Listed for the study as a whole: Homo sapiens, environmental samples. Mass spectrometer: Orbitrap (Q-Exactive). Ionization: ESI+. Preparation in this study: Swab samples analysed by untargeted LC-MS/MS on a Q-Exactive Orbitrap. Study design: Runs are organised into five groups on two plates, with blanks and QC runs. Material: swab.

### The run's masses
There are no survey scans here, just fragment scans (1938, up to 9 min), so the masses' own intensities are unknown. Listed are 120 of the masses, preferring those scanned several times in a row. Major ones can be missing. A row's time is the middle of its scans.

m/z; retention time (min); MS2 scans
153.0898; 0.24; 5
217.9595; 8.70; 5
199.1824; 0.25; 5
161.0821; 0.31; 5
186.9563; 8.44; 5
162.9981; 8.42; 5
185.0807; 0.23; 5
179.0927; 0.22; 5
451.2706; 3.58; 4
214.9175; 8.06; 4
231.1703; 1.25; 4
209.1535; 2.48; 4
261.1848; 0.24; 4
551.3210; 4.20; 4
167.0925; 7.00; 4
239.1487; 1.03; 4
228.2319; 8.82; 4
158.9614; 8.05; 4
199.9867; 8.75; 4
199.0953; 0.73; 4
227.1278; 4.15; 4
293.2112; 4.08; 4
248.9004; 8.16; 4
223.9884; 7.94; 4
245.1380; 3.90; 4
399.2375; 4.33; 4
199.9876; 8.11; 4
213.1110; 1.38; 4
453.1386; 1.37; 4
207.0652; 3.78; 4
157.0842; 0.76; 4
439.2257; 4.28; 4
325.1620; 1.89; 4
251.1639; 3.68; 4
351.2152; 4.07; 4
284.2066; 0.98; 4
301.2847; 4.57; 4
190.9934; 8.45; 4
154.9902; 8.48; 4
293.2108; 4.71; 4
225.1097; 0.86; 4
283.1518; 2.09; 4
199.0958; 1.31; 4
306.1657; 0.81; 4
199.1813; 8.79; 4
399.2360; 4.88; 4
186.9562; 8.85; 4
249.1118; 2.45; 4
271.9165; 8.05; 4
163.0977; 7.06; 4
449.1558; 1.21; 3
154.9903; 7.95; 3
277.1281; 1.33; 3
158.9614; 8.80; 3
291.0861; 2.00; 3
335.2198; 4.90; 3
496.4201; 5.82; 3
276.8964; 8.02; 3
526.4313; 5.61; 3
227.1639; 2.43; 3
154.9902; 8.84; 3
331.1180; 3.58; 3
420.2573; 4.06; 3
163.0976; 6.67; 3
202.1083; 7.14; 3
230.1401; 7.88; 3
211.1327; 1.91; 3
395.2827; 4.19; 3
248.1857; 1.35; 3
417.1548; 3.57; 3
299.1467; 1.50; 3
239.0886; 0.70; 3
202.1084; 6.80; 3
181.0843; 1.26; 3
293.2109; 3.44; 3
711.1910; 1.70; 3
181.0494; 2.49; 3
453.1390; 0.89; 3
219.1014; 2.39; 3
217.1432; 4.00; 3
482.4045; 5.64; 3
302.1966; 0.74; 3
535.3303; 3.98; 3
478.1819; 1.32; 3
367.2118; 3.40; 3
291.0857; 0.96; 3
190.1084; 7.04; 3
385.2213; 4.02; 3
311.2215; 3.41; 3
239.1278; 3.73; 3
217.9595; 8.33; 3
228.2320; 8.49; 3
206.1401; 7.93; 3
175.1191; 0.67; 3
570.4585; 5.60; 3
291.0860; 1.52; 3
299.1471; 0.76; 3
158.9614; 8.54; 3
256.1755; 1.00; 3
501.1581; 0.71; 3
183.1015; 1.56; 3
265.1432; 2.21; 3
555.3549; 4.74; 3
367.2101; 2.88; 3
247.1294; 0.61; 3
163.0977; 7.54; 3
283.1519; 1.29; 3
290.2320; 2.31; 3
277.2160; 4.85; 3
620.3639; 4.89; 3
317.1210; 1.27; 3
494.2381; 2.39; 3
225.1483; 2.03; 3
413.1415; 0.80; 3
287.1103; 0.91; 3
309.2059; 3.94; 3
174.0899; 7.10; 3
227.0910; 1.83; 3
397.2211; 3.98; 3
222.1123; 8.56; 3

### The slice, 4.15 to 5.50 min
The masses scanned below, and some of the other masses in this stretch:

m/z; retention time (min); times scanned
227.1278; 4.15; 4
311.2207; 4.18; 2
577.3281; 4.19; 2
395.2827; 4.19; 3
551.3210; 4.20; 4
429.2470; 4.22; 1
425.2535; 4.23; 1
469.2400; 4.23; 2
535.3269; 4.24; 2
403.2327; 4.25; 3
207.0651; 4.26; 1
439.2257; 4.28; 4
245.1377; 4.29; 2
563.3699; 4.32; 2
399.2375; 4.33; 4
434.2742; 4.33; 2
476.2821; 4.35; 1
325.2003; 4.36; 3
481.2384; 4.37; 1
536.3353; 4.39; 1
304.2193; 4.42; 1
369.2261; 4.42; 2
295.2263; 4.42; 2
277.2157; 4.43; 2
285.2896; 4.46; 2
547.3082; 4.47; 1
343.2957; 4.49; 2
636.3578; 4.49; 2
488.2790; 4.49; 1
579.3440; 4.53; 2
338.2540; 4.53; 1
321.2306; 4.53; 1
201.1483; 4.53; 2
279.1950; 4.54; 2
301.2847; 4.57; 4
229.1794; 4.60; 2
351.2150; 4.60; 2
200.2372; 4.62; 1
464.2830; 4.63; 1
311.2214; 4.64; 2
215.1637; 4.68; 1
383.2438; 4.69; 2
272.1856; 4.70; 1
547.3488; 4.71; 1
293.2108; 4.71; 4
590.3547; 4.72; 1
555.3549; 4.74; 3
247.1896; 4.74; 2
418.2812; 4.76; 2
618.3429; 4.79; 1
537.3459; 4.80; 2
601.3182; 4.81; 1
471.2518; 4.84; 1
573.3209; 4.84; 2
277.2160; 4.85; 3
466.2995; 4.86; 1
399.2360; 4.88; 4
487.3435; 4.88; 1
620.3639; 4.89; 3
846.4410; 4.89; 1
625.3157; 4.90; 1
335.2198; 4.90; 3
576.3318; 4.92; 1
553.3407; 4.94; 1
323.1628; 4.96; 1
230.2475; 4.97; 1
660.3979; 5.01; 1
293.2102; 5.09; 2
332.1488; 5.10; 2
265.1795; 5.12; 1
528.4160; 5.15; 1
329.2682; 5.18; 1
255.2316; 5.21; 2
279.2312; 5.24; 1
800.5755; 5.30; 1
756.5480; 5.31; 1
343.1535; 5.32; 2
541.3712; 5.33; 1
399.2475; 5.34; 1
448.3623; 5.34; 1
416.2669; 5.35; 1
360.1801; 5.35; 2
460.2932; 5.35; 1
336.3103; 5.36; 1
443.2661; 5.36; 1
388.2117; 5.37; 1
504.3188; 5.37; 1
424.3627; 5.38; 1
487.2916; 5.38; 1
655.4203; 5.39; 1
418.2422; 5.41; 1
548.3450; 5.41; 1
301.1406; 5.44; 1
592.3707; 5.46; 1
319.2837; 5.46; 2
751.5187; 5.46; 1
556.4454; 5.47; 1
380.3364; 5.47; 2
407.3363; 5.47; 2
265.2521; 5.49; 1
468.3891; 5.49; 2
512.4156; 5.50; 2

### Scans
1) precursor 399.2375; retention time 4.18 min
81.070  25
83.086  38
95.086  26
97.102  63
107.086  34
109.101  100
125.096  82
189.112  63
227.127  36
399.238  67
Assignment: Ion C21H35O7+, likely [M+H]+ of C21H34O7; structure open.
Annotated peaks: 81.070 C6H9+; 83.086 C6H11+; 95.086 C7H11+; 97.102 C7H13+; 107.086 C8H11+; 109.101 C8H13+; 189.112 C9H17O4+; 227.127 C12H19O4+; 399.238 C21H35O7+ (precursor)

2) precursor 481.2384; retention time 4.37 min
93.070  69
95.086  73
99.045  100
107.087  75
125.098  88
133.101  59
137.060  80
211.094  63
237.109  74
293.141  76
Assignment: Tentative composition C23H38NaO9+. Another ion of the same compound would help confirm this.

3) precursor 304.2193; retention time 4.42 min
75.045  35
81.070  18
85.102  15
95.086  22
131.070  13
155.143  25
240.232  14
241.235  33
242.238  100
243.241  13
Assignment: Small ions: 95.086 C7H11+, 85.102 C6H13+, 81.070 C6H9+, 75.045 C3H7O2+. No confident formula. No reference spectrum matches.

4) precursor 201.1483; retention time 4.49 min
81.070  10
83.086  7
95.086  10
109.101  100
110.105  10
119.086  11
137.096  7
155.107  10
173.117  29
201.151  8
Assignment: Ion C11H21O3+, likely [M+H]+ of C11H20O3; structure open. Class: Fatty Acyls.
Annotated peaks: 81.070 C6H9+; 83.086 C6H11+; 95.086 C7H11+; 109.101 C8H13+ (C3H8O3 lost); 119.086 C9H11+; 137.096 C9H13O+; 155.107 C9H15O2+ (C2H6O lost); 173.117 C9H17O3+ (C2H4 lost); 201.151 C11H21O3+ (precursor)
Candidates for C11H20O3 [M+H]+, with the chance of each: Ethyl 9-oxononanoate, CCOC(=O)CCCCCCCC=O 0.27; not listed 0.73

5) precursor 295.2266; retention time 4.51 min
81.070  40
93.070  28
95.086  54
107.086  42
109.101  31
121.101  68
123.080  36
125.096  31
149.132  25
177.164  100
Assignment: Ion C18H31O3+, likely [M+H]+ of C18H30O3; structure open.
Annotated peaks: 81.070 C6H9+; 93.070 C7H9+; 95.086 C7H11+; 107.086 C8H11+; 109.101 C8H13+; 121.101 C9H13+; 149.132 C11H17+; 177.164 C13H21+

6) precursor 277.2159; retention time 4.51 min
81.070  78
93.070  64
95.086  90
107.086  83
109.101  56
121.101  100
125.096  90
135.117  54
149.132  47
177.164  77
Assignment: Appears at about the same time as scan 5, and the two masses fit one molecule, C18H30O3, as [M+H]+ there and [M+H-H2O]+ here. The ion is then C18H29O2+.
Annotated peaks: 81.070 C6H9+; 93.070 C7H9+; 95.086 C7H11+; 107.086 C8H11+; 109.101 C8H13+; 121.101 C9H13+; 135.117 C10H15+; 149.132 C11H17+; 177.164 C13H21+

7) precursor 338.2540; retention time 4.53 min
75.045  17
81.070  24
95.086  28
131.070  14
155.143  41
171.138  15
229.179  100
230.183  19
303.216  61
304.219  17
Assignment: [M+NH4]+ of C16H32O6; best candidate, uncertain: [3-(2,3-dihydroxypropoxy)-2-hydroxypropyl] decanoate, CCCCCCCCCC(=O)OCC(O)COCC(O)CO. Class: Glycerolipids.
Annotated peaks: 75.045 C3H7O2+; 81.070 C6H9+; 95.086 C7H11+; 131.070 C6H11O3+; 155.143 C10H19O+; 171.138 C10H19O2+; 229.179 C13H25O3+; 303.216 C16H31O5+ (H2O + NH3 lost)
Candidates for C16H32O6 [M+NH4]+, with the chance of each: [3-(2,3-dihydroxypropoxy)-2-hydroxypropyl] decanoate, CCCCCCCCCC(=O)OCC(O)COCC(O)CO 0.52; [2-(2,3-dihydroxypropoxy)-3-hydroxypropyl] decanoate, CCCCCCCCCC(=O)OCC(CO)OCC(O)CO 0.04; not listed 0.44

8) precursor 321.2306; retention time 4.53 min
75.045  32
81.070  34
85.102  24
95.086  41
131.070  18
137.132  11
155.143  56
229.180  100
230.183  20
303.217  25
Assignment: Small ions: 155.143 C10H19O+, 137.132 C10H17+, 95.086 C7H11+, 85.102 C6H13+, 81.070 C6H9+. Candidate ion formulas, none certain: C15H34N2O3P+, score 0.42. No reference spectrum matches.

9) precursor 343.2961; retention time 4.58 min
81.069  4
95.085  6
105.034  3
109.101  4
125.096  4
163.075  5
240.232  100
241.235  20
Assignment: Ion formula C19H39N2O3+; adduct and structure open. Class: Carboxylic acids and derivatives.
Annotated peaks: 95.085 C7H11+; 163.075 C10H11O2+; 240.232 C15H30NO+

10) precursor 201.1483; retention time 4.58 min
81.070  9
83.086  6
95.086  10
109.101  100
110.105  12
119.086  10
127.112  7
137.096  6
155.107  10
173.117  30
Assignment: Ion C11H21O3+, likely [M+H]+ of C11H20O3; structure open. Class: Fatty Acyls.
Annotated peaks: 81.070 C6H9+; 83.086 C6H11+; 95.086 C7H11+; 109.101 C8H13+ (C3H8O3 lost); 119.086 C9H11+; 127.112 C8H15O+ (C3H6O2 lost); 137.096 C9H13O+; 155.107 C9H15O2+ (C2H6O lost); 173.117 C9H17O3+ (C2H4 lost)
Candidates for C11H20O3 [M+H]+, with the chance of each: Ethyl 9-oxononanoate, CCOC(=O)CCCCCCCC=O 0.27; not listed 0.73

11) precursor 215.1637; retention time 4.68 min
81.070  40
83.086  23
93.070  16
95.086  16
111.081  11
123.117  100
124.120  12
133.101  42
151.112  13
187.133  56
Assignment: [M+H]+ of C12H22O3; a weak lead is ethyl 9-oxodecanoate, CCOC(=O)CCCCCCCC(C)=O or something close to it.
Annotated peaks: 81.070 C6H9+; 83.086 C6H11+; 93.070 C7H9+; 95.086 C7H11+; 111.081 C7H11O+; 123.117 C9H15+ (C3H8O3 lost); 133.101 C10H13+; 151.112 C10H15O+; 187.133 C10H19O3+ (C2H4 lost)
Candidates for C12H22O3 [M+H]+, with the chance of each: ethyl 9-oxodecanoate, CCOC(=O)CCCCCCCC(C)=O 0.43; not listed 0.57

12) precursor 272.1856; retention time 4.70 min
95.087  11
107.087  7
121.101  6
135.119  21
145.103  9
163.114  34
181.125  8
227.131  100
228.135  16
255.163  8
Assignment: Tentative composition C14H26NO4+. Another ion of the same compound would help confirm this. Some main peaks are unassigned, so the spectrum may be mixed.

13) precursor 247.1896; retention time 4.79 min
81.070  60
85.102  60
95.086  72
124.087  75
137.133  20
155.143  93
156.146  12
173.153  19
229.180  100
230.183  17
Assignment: Tentatively the lipid MG 10:0 (C13H26O4, [M+H]+).
Annotated peaks: 81.070 C6H9+; 85.102 C6H13+; 95.086 C7H11+; 137.133 C10H17+; 155.143 C10H19O+ (C3H8O3 lost); 173.153 C10H21O2+ (C3H6O2 lost); 229.180 C13H25O3+ (H2O lost)

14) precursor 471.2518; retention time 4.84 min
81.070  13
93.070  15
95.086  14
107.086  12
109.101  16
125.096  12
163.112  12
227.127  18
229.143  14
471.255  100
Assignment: Small ions: 163.112 C11H15O+, 109.101 C8H13+, 107.086 C8H11+, 95.086 C7H11+, 93.070 C7H9+, 81.070 C6H9+. No confident formula. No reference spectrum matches.

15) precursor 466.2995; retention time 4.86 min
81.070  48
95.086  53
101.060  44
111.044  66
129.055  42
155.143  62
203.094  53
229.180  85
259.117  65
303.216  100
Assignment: Tentative composition C22H44NO9+.
Annotated peaks: 81.070 C6H9+; 95.086 C7H11+; 101.060 C5H9O2+; 111.044 C6H7O2+; 129.055 C6H9O3+; 155.143 C10H19O+; 203.094 C12H13NO2+•; 229.180 C13H25O3+; 303.216 C16H31O5+

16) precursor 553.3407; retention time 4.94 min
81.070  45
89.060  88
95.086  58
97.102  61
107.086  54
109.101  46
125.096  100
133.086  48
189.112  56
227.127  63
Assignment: Small ions: 133.086 C6H13O3+, 109.101 C8H13+, 107.086 C8H11+, 97.102 C7H13+, 95.086 C7H11+, 89.060 C4H9O2+, 81.070 C6H9+. Possible markers: 133.086 (polyethylene glycol unit), 89.060 (polyethylene glycol unit). No confident formula. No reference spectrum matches.

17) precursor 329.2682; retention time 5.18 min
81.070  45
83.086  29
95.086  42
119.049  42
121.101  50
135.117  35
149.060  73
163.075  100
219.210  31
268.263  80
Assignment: Ion formula C19H37O4+; adduct and structure open. Class: Glycerolipids.
Annotated peaks: 81.070 C6H9+; 83.086 C6H11+; 95.086 C7H11+; 119.049 C8H7O+; 121.101 C9H13+; 135.117 C10H15+; 219.210 C16H27+

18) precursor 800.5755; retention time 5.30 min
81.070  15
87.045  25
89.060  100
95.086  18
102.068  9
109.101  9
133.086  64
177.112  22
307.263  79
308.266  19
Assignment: Small ions: 133.086 C6H13O3+, 109.101 C8H13+, 95.086 C7H11+, 89.060 C4H9O2+, 87.045 C4H7O2+, 81.070 C6H9+. Possible markers: 133.086 (polyethylene glycol unit), 89.060 (polyethylene glycol unit). No confident formula. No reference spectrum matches.

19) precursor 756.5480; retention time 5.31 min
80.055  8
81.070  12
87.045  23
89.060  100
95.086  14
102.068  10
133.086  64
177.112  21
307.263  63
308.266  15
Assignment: Small ions: 133.086 C6H13O3+, 95.086 C7H11+, 89.060 C4H9O2+, 87.045 C4H7O2+, 81.070 C6H9+. Possible markers: 133.086 (polyethylene glycol unit), 89.060 (polyethylene glycol unit). No confident formula. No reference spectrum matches.

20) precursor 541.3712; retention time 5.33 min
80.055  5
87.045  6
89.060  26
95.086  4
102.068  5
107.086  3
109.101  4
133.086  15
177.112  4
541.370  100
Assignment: Small ions: 133.086 C6H13O3+, 109.101 C8H13+, 107.086 C8H11+, 95.086 C7H11+, 89.060 C4H9O2+, 87.045 C4H7O2+. Possible markers: 133.086 (polyethylene glycol unit), 89.060 (polyethylene glycol unit). Candidate ion formulas, none certain: C28H54NaO8+, score 0.17; C30H53O8+, score 0.13. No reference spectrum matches.

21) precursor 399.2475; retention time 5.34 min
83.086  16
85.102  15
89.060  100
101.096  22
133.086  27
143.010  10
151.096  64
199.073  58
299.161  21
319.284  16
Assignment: Small ions: 133.086 C6H13O3+, 101.096 C6H13O+, 89.060 C4H9O2+, 85.102 C6H13+, 83.086 C6H11+. Possible markers: 133.086 (polyethylene glycol unit), 89.060 (polyethylene glycol unit). No confident formula. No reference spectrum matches.

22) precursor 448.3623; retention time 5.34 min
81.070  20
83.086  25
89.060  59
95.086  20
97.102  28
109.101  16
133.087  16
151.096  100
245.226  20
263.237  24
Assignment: Tentative composition C24H50NO6+. Another ion of the same compound would help confirm this.
Annotated peaks: 81.070 C6H9+; 83.086 C6H11+; 95.086 C7H11+; 97.102 C7H13+; 109.101 C8H13+; 151.096 C6H15O4+; 245.226 C18H29+

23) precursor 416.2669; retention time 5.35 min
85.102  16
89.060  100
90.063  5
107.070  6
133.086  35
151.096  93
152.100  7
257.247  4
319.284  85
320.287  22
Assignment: Likely 2-[2-(2-dodecoxyethoxy)ethoxy]ethyl hydrogen sulfate, CCCCCCCCCCCCOCCOCCOCCOS(=O)(=O)O or a close isomer (C18H38O7S, [M+NH4]+). Class: Organic sulfuric acids and derivatives.
Annotated peaks: 85.102 C6H13+; 89.060 C4H9O2+; 107.070 C4H11O3+; 133.086 C6H13O3+; 151.096 C6H15O4+; 257.247 C16H33O2+; 319.284 C18H39O4+ (H3NO3S lost)

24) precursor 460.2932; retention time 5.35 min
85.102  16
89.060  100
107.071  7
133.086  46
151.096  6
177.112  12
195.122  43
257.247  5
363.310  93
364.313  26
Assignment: Likely CCCCCCCCCCCCOCCOCCOCCOCCOS(=O)(=O)O or a close isomer (C20H42O8S, [M+NH4]+). Class: Organic sulfuric acids and derivatives.
Annotated peaks: 85.102 C6H13+; 89.060 C4H9O2+; 107.071 C4H11O3+; 133.086 C6H13O3+; 151.096 C6H15O4+; 177.112 C8H17O4+; 195.122 C8H19O5+; 257.247 C16H33O2+; 363.310 C20H43O5+ (H3NO3S lost)

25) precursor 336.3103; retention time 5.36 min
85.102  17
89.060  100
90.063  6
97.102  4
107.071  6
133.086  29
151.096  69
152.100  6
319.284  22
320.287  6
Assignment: Likely Triethylene Glycol Monododecyl Ether, CCCCCCCCCCCCOCCOCCOCCO or a close isomer (C18H38O4, [M+NH4]+). Class: Organooxygen compounds.
Annotated peaks: 85.102 C6H13+; 107.071 C4H11O3+; 151.096 C6H15O4+; 319.284 C18H39O4+ (NH3 lost)

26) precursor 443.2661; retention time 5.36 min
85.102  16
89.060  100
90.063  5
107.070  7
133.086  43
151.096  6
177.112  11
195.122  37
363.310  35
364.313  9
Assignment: Comes out with scan 24, and the two masses fit one molecule, C20H42O8S, as [M+NH4]+ there and [M+H]+ here. Likely CCCCCCCCCCCCOCCOCCOCCOCCOS(=O)(=O)O or a close isomer (C20H42O8S, [M+H]+). Class: Organic sulfuric acids and derivatives.
Annotated peaks: 85.102 C6H13+; 89.060 C4H9O2+; 107.070 C4H11O3+; 133.086 C6H13O3+; 151.096 C6H15O4+; 177.112 C8H17O4+; 195.122 C8H19O5+; 363.310 C20H43O5+ (SO3 lost)

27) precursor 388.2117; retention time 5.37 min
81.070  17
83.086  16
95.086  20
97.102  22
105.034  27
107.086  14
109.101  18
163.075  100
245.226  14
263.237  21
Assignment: Tentative composition C22H30NO5+.
Annotated peaks: 81.070 C6H9+; 83.086 C6H11+; 95.086 C7H11+; 97.102 C7H13+; 105.034 C7H5O+; 107.086 C8H11+; 109.101 C8H13+; 163.075 C10H11O2+

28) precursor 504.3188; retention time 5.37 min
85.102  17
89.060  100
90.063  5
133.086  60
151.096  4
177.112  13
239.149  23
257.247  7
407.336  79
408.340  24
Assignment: Likely C12-alkyl-5-ethoxy-sulfate, CCCCCCCCCCCCOCCOCCOCCOCCOCCOS(=O)(=O)O or a close isomer (C22H46O9S, [M+NH4]+). Class: Organic sulfuric acids and derivatives.
Annotated peaks: 85.102 C6H13+; 89.060 C4H9O2+; 133.086 C6H13O3+; 151.096 C6H15O4+; 177.112 C8H17O4+; 239.149 C10H23O6+; 257.247 C16H33O2+; 407.336 C22H47O6+ (H3NO3S lost)

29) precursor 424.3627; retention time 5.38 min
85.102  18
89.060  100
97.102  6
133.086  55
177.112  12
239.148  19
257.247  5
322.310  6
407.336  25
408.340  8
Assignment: Likely Laureth-5, CCCCCCCCCCCCOCCOCCOCCOCCOCCO or a close isomer (C22H46O6, [M+NH4]+). Class: Organooxygen compounds.
Annotated peaks: 85.102 C6H13+; 97.102 C7H13+; 239.148 C10H23O6+; 322.310 C21H40NO+; 407.336 C22H47O6+ (NH3 lost)

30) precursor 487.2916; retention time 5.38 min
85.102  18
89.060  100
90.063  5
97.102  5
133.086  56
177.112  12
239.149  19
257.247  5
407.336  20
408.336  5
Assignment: Appears at about the same time as scan 28, and together they fit one molecule, C22H46O9S, as [M+NH4]+ there and [M+H]+ here. [M+H]+ of C22H46O9S; a weak lead is C12-alkyl-5-ethoxy-sulfate, CCCCCCCCCCCCOCCOCCOCCOCCOCCOS(=O)(=O)O or something close to it. Class: Organic sulfuric acids and derivatives.
Annotated peaks: 85.102 C6H13+; 89.060 C4H9O2+; 97.102 C7H13+; 133.086 C6H13O3+; 177.112 C8H17O4+; 239.149 C10H23O6+; 257.247 C16H33O2+; 407.336 C22H47O6+ (SO3 lost)

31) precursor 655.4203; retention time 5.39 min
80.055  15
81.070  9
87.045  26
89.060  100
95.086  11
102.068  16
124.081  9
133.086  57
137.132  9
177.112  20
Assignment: Candidate ion formulas, none certain: C39H59O8+, score 0.73. If right, neutral C39H58O8, [M+H]+. Assuming C39H59O8+: assigned product ions: 137.132 C10H17+, 95.086 C7H11+, 87.045 C4H7O2+, 81.070 C6H9+. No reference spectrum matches.

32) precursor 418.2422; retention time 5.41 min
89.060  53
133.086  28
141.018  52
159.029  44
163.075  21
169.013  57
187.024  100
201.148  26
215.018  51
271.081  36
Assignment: Small ions: 133.086 C6H13O3+, 89.060 C4H9O2+. Possible markers: 133.086 (polyethylene glycol unit), 89.060 (polyethylene glycol unit). No confident formula. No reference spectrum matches.

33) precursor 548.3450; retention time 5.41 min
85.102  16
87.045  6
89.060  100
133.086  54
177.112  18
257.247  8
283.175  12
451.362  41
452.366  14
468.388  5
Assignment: [M+NH4]+ of C24H50O10S; a weak lead is CCCCCCCCCCCCOCCOCCOCCOCCOCCOCCOS(=O)(=O)O or something close to it. Class: Organic sulfuric acids and derivatives.
Annotated peaks: 85.102 C6H13+; 87.045 C4H7O2+; 89.060 C4H9O2+; 133.086 C6H13O3+; 177.112 C8H17O4+; 257.247 C16H33O2+; 283.175 C12H27O7+; 451.362 C24H51O7+ (H3NO3S lost)

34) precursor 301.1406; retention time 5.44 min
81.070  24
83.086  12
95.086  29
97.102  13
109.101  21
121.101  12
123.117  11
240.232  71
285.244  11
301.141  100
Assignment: Tentative composition C16H22NaO4+.
Annotated peaks: 81.070 C6H9+; 83.086 C6H11+; 95.086 C7H11+; 97.102 C7H13+; 109.101 C8H13+; 121.101 C9H13+; 123.117 C9H15+; 301.141 C16H22NaO4+ (precursor)

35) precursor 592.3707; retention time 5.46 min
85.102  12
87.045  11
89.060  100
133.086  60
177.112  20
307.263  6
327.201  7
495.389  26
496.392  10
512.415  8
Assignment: [M+NH4]+ of C26H54O11S; a weak lead is CCCCCCCCCCCCOCCOCCOCCOCCOCCOCCOCCOS(=O)(=O)O or something close to it. Class: Organic sulfuric acids and derivatives.
Annotated peaks: 85.102 C6H13+; 87.045 C4H7O2+; 89.060 C4H9O2+; 133.086 C6H13O3+; 177.112 C8H17O4+; 307.263 C20H35O2+; 327.201 C14H31O8+; 495.389 C26H55O8+ (H3NO3S lost)

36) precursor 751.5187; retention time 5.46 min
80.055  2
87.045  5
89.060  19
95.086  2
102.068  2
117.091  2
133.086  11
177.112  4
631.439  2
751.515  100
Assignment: Tentative composition C37H76NaO13+. Another ion of the same compound would help confirm this.
Annotated peaks: 87.045 C4H7O2+; 89.060 C4H9O2+; 95.086 C7H11+; 117.091 C6H13O2+; 133.086 C6H13O3+; 177.112 C8H17O4+; 631.439 C32H64NaO10+; 751.515 C37H76NaO13+ (precursor)

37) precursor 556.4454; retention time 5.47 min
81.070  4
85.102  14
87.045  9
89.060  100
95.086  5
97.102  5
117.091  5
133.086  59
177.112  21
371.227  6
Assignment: Small ions: 133.086 C6H13O3+, 95.086 C7H11+, 89.060 C4H9O2+, 87.045 C4H7O2+, 85.102 C6H13+. Possible markers: 133.086 (polyethylene glycol unit), 89.060 (polyethylene glycol unit). No confident formula. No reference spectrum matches.

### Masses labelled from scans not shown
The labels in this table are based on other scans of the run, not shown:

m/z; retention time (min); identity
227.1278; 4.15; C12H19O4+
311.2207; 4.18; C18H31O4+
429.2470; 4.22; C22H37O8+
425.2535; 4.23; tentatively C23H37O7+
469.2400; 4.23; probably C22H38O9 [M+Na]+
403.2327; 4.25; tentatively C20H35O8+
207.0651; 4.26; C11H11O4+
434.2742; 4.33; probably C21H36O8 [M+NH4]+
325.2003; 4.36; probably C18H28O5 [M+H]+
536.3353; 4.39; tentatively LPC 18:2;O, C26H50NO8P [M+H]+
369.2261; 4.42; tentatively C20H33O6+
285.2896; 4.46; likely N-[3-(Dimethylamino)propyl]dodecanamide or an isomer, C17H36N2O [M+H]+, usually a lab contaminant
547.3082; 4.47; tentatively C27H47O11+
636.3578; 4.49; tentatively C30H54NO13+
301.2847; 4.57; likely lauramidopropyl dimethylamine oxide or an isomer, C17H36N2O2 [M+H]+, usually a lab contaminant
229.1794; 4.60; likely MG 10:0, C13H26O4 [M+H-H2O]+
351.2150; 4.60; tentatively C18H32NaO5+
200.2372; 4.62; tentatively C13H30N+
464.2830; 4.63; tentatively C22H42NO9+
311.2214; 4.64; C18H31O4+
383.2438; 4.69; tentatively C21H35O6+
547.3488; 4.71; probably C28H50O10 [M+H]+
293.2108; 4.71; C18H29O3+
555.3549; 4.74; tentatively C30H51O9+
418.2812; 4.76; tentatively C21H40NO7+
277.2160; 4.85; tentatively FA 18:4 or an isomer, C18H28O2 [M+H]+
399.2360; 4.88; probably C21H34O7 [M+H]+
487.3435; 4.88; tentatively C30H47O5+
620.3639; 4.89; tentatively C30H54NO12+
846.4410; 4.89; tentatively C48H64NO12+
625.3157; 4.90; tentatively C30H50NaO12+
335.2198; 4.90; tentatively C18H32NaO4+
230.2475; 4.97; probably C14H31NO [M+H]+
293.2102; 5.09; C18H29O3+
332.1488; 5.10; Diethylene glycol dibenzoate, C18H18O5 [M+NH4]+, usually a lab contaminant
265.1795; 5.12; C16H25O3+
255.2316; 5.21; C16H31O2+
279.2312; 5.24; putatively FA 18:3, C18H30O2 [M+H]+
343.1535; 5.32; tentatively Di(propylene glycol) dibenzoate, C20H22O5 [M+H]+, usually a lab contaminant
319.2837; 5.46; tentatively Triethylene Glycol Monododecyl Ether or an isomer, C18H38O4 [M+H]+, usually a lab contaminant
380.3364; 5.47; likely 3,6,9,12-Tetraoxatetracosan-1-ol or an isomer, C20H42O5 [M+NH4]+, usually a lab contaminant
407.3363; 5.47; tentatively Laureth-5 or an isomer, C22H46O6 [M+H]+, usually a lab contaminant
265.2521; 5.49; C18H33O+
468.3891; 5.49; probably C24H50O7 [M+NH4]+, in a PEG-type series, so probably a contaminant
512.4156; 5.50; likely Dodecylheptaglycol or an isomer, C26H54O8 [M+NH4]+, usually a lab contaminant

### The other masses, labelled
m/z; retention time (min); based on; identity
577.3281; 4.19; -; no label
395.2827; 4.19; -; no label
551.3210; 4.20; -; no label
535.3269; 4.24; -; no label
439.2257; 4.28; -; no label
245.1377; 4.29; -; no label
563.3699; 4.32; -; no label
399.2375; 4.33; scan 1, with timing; probably [M+H-H2O]+ of the molecule that gives 434.2742 (C21H36O8)
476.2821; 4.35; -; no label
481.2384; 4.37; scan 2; tentatively C23H38NaO9+
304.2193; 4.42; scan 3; no label
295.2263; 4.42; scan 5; probably C18H30O3 [M+H]+
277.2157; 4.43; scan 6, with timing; probably [M+H-H2O]+ of the molecule that gives 295.2263 (C18H30O3)
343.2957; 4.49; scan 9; C19H39N2O3+
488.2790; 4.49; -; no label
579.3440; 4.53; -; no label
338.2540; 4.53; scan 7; tentatively [3-(2,3-dihydroxypropoxy)-2-hydroxypropyl] decanoate, C16H32O6 [M+NH4]+
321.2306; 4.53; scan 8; no label
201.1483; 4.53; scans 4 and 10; probably C11H20O3 [M+H]+
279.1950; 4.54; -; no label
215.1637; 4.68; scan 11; tentatively ethyl 9-oxodecanoate or an isomer, C12H22O3 [M+H]+
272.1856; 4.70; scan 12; tentatively C14H26NO4+ (the spectrum may be mixed)
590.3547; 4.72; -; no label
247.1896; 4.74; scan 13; tentatively MG 10:0, C13H26O4 [M+H]+
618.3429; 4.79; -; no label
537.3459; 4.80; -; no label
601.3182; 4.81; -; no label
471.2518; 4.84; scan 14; no label
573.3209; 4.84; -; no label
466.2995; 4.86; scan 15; tentatively C22H44NO9+
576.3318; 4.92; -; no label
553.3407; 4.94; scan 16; no label
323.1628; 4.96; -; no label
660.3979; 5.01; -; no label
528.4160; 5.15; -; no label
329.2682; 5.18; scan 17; C19H37O4+
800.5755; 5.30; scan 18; no label
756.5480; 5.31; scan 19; no label
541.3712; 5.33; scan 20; no label
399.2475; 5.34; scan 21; no label
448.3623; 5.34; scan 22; tentatively C24H50NO6+
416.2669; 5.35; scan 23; likely 2-[2-(2-dodecoxyethoxy)ethoxy]ethyl hydrogen sulfate or an isomer, C18H38O7S [M+NH4]+, usually a lab contaminant
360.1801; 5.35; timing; probably [M+NH4]+ of the molecule that gives 343.1535 (tentatively Di(propylene glycol) dibenzoate), usually a lab contaminant
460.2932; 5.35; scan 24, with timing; probably [M+NH4]+ of the molecule that gives 443.2661 (likely CCCCCCCCCCCCOCCOCCOCCOCCOS(=O)(=O)O or an isomer), usually a lab contaminant
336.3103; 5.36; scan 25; likely Triethylene Glycol Monododecyl Ether or an isomer, C18H38O4 [M+NH4]+, usually a lab contaminant
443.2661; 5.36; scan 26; likely CCCCCCCCCCCCOCCOCCOCCOCCOS(=O)(=O)O or an isomer, C20H42O8S [M+H]+, usually a lab contaminant
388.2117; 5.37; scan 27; tentatively C22H30NO5+
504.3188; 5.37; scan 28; likely C12-alkyl-5-ethoxy-sulfate or an isomer, C22H46O9S [M+NH4]+, usually a lab contaminant
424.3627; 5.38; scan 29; likely Laureth-5 or an isomer, C22H46O6 [M+NH4]+, usually a lab contaminant
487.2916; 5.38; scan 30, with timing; probably [M+H]+ of the molecule that gives 504.3188 (likely C12-alkyl-5-ethoxy-sulfate or an isomer), usually a lab contaminant
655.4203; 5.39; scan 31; no label
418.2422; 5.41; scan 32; no label
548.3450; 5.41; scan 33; tentatively CCCCCCCCCCCCOCCOCCOCCOCCOCCOCCOS(=O)(=O)O or an isomer, C24H50O10S [M+NH4]+, usually a lab contaminant
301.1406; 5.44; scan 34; tentatively C16H22NaO4+
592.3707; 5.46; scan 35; tentatively CCCCCCCCCCCCOCCOCCOCCOCCOCCOCCOCCOS(=O)(=O)O or an isomer, C26H54O11S [M+NH4]+, usually a lab contaminant
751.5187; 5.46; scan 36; tentatively C37H76NaO13+
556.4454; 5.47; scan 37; no label

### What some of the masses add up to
- At 4.33 min, 2 masses probably come from one molecule, C21H36O8: 434.2742 [M+NH4]+ and 399.2375 [M+H-H2O]+.
- At 4.42 min, 2 masses probably come from one molecule, C18H30O3: 295.2263 [M+H]+ and 277.2157 [M+H-H2O]+.
- At 5.32 min, 2 masses probably come from one molecule, tentatively Di(propylene glycol) dibenzoate (C20H22O5), usually a lab contaminant: 343.1535 [M+H]+ and 360.1801 [M+NH4]+.
- At 5.36 min, 2 masses probably come from one molecule, likely CCCCCCCCCCCCOCCOCCOCCOCCOS(=O)(=O)O or an isomer (C20H42O8S), usually a lab contaminant: 443.2661 [M+H]+ and 460.2932 [M+NH4]+.
- At 5.37 min, 2 masses probably come from one molecule, likely C12-alkyl-5-ethoxy-sulfate or an isomer (C22H46O9S), usually a lab contaminant: 504.3188 [M+NH4]+ and 487.2916 [M+H]+.